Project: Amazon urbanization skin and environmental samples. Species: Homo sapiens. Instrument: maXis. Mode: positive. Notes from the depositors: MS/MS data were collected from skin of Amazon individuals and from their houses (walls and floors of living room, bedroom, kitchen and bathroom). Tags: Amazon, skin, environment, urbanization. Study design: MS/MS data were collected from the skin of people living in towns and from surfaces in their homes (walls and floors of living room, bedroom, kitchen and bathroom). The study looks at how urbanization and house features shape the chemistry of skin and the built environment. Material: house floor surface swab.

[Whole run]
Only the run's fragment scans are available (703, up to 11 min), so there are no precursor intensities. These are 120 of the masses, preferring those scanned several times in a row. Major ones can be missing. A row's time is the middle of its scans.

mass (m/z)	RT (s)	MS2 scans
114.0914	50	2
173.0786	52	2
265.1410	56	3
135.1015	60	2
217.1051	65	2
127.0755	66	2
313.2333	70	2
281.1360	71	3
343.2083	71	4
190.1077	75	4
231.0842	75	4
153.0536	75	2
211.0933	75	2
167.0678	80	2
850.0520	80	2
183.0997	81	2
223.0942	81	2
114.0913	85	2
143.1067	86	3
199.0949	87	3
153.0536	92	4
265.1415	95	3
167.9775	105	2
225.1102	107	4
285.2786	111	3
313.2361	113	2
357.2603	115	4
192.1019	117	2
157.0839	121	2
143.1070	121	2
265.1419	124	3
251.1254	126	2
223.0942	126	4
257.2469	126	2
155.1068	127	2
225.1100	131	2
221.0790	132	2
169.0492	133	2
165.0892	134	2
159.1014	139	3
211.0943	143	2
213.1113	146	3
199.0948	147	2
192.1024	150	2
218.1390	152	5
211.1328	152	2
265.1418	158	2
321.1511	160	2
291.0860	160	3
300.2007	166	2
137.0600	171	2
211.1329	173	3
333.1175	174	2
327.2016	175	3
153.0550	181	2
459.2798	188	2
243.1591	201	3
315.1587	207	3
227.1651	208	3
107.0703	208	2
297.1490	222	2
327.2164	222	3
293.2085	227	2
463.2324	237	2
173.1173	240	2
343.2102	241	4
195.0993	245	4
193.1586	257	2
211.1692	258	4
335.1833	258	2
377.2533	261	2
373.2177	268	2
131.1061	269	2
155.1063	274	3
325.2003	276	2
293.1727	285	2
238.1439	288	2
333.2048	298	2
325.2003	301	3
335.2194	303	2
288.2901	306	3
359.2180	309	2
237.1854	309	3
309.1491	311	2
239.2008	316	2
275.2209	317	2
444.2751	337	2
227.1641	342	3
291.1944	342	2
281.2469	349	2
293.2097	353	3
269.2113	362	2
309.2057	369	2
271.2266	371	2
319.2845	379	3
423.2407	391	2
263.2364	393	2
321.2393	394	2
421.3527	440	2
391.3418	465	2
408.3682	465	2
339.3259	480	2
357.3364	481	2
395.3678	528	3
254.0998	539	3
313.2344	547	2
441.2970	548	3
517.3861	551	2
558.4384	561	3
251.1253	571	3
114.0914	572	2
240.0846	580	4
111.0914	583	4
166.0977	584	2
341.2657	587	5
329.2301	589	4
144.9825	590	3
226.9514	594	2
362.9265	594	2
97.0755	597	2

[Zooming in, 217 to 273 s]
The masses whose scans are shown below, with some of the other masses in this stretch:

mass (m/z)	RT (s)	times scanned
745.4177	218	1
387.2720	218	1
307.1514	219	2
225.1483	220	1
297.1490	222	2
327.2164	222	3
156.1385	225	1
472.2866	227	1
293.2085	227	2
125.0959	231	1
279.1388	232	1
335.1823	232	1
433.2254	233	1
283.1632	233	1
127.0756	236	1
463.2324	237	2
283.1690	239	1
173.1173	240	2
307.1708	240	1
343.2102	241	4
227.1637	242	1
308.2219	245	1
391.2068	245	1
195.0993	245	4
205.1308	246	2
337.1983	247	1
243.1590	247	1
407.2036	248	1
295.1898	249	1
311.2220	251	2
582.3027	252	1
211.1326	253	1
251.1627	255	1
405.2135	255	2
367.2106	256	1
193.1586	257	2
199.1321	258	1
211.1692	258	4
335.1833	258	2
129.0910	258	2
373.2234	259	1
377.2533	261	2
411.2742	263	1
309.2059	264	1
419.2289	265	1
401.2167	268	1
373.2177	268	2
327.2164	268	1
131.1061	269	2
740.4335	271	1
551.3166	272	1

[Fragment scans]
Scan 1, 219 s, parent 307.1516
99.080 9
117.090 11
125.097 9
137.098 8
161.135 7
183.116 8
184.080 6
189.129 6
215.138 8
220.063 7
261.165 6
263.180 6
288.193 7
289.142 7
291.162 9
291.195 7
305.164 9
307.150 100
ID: Tentative composition C15H24NaO5+.

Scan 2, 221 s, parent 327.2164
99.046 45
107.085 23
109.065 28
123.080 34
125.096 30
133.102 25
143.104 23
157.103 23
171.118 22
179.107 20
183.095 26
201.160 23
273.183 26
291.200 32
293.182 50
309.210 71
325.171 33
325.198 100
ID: Tentative composition C18H31O5+.

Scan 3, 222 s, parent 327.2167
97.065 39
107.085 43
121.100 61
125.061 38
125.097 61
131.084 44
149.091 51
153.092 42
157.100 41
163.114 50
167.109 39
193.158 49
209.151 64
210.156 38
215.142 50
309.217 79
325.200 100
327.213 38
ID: Tentative composition C18H31O5+.

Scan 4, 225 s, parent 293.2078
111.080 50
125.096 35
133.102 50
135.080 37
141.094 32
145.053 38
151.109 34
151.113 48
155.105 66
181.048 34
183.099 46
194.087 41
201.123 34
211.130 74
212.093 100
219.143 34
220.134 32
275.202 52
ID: Formula: undetermined. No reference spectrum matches.

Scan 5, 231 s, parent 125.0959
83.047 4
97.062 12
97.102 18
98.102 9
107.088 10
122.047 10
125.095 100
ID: The ion is C8H13O+. This scan alone may not settle the call.

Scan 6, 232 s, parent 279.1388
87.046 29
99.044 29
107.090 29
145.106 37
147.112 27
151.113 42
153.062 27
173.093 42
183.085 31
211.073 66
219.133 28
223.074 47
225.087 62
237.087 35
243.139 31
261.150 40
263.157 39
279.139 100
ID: Tentative composition C19H19O2+. Much of the strong signal is not assigned to this ion.

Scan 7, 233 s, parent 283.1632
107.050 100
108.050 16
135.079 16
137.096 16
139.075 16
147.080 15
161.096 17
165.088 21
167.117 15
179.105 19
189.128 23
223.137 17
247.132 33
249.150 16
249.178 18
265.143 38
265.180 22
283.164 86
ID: Formula: undetermined. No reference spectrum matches.

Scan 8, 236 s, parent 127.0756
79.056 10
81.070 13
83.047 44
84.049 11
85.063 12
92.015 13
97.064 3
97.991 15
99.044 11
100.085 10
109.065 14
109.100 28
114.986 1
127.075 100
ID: Tentative composition C7H11O2+. Possibly formed in the source.

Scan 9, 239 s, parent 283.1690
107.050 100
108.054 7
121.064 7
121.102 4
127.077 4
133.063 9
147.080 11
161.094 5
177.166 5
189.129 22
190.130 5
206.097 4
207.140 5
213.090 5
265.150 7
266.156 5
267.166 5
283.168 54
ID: Candidate ion formulas, none certain: C19H23O2+, score 0.80. The first would be C19H22O2 as [M+H]+. Under C19H23O2+: fragments: 213.090 C14H13O2+, 189.129 C13H17O+, 147.080 C10H11O+, 121.064 C8H9O+, 107.050 C7H7O+. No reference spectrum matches.

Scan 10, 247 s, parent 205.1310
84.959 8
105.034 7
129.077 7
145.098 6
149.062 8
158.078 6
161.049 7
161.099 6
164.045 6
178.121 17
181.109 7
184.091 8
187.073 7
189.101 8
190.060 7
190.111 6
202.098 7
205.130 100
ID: Tentative composition C10H18N2NaO+. This ion alone may not settle the call.

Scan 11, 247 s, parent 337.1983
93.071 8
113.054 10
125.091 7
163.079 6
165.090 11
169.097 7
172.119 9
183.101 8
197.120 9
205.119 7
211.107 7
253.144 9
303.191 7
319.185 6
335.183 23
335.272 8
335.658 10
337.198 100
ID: Low-mass fragments fit 93.071 C7H9+. Formula: undetermined. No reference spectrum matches.

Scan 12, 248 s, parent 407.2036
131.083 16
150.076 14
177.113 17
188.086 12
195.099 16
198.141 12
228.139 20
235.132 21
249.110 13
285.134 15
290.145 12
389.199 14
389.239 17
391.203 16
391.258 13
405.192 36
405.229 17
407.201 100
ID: Tentative composition C20H32NaO7+. The call may need more than this one scan.

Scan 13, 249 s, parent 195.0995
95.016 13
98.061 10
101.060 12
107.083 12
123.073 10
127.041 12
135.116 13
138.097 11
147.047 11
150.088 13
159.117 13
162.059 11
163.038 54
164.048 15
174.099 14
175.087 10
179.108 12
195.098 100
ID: Tentative composition C9H16NaO3+. The call may need more than this one scan. Much of the strong signal is not assigned to this ion.

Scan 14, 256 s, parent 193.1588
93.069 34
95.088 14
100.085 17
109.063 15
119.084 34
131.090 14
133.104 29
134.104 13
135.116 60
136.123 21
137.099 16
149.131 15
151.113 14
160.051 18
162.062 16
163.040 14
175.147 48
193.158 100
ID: The ion is C13H21O+.

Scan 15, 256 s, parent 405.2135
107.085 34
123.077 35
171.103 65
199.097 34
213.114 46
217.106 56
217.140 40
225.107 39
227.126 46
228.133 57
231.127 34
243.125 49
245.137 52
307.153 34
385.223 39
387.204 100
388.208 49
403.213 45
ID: Tentative composition C19H33O9+. This scan alone may not settle the call.

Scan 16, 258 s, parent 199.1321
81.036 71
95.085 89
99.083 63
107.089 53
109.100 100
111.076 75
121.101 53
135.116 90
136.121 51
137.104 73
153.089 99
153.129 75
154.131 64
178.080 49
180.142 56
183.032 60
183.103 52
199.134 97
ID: Tentative composition C11H19O3+. Much of the strong signal is not assigned to this ion.

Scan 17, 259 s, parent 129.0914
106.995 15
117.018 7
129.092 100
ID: Tentative composition C7H13O2+. This scan alone may not settle the call.

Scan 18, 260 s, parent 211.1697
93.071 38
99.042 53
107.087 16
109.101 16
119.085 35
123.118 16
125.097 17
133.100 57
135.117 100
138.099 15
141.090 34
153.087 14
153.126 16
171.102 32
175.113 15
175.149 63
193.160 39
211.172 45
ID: C13H23O2+; most likely C13H22O2 as [M+H]+. No structure assigned. Estimated probability 0.89.
Fragment ions: m/z 211.172 C13H23O2+ precursor; m/z 193.160 C13H21O+ loss of H2O; m/z 175.149 C13H19+ loss of 2 H2O; m/z 141.090 C8H13O2+ loss of C5H10; m/z 135.117 C10H15+ loss of C3H8O2; m/z 133.100 C10H13+; m/z 123.118 C9H15+ loss of C4H8O2; m/z 109.101 C8H13+; m/z 107.087 C8H11+; m/z 93.071 C7H9+

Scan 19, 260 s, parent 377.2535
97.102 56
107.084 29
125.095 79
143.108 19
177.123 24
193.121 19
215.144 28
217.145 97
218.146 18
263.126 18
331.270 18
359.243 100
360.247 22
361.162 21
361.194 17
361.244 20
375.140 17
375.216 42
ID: The ion is C19H37O7+. This scan alone may not settle the call.

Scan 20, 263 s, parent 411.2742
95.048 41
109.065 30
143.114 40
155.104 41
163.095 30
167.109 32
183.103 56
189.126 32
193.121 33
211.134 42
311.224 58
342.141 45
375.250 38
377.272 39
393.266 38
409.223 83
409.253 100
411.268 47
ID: Tentative composition C23H39O6+. This scan alone may not settle the call. Much of the strong signal is not assigned to this ion.

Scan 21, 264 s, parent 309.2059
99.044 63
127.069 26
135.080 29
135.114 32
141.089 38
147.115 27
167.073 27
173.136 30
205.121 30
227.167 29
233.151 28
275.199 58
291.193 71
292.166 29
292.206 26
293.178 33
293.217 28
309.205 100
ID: Tentative composition C18H29O4+. Much of the strong signal is not assigned to this ion.

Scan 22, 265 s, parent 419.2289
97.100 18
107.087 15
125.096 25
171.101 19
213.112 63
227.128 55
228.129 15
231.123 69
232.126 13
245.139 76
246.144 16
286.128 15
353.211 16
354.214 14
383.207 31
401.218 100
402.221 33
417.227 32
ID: Tentative composition C20H35O9+.
Fragment ions: m/z 401.218 C20H33O8+ loss of H2O; m/z 383.207 C20H31O7+ loss of 2 H2O; m/z 245.139 C12H21O5+; m/z 231.123 C11H19O5+; m/z 227.128 C12H19O4+; m/z 213.112 C11H17O4+; m/z 171.101 C9H15O3+; m/z 125.096 C8H13O+; m/z 107.087 C8H11+; m/z 97.100 C7H13+

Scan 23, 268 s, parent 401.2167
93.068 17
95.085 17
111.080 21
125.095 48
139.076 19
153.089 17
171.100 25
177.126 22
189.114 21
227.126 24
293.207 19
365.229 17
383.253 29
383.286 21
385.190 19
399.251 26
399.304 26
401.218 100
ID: Tentative composition C20H33O8+.

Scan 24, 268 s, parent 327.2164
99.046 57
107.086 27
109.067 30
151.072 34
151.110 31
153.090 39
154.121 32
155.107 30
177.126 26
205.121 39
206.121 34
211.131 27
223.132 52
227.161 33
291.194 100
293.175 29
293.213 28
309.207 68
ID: The ion is C18H31O5+.

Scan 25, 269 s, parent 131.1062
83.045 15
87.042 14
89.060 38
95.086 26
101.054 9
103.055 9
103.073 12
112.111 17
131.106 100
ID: C7H15O2+; most likely C7H14O2 as [M+H]+. No structure assigned.

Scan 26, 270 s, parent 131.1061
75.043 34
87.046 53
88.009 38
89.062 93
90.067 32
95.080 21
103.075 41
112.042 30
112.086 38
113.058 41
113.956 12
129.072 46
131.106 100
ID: Tentative composition C7H15O2+. This scan alone may not settle the call. Much of the strong signal is not assigned to this ion.

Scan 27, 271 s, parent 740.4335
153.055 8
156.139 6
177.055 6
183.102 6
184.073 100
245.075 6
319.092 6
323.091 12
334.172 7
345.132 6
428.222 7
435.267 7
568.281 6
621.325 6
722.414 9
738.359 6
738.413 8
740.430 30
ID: Low-mass fragments fit 156.139 C9H18NO+, 153.055 C8H9O3+. Formula: undetermined. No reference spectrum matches.

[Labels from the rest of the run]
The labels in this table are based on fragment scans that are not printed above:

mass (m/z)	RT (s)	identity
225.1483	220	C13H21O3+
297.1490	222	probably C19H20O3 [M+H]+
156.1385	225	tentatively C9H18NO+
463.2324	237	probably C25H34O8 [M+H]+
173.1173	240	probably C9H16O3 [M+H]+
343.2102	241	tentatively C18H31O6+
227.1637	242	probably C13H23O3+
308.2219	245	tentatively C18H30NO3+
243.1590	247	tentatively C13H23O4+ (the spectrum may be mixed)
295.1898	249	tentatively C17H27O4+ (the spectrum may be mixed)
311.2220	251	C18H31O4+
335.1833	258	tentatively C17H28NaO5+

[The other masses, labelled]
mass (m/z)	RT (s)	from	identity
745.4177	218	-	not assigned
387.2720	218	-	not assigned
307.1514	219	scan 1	tentatively C15H24NaO5+
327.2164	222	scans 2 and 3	tentatively C18H31O5+
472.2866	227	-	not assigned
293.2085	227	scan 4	not assigned
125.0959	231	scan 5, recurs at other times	probably C8H13O+ (perhaps background, or a peak's tail)
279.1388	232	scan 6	tentatively C19H19O2+ (the spectrum may be mixed)
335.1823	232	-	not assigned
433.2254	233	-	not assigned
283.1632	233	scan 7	not assigned
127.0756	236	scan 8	tentatively C7H11O2+
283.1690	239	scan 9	not assigned
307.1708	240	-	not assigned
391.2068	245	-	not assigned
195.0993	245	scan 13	tentatively C9H16NaO3+ (the spectrum may be mixed)
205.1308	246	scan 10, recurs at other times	tentatively C10H18N2NaO+ (perhaps background, or a peak's tail)
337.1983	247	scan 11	not assigned
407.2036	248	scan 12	tentatively C20H32NaO7+
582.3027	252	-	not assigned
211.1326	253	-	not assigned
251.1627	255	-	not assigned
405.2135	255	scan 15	tentatively C19H33O9+
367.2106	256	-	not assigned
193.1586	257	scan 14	probably C13H21O+
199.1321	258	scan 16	tentatively C11H19O3+ (the spectrum may be mixed)
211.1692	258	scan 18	probably C13H22O2 [M+H]+
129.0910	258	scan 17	tentatively C7H13O2+
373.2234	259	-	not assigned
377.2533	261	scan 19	probably C19H37O7+
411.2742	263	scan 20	tentatively C23H39O6+ (the spectrum may be mixed)
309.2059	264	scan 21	tentatively C18H29O4+ (the spectrum may be mixed)
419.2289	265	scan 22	tentatively C20H35O9+
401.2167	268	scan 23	tentatively C20H33O8+
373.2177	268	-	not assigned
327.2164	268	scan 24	probably C18H31O5+
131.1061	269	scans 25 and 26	probably C7H14O2 [M+H]+
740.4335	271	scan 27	not assigned
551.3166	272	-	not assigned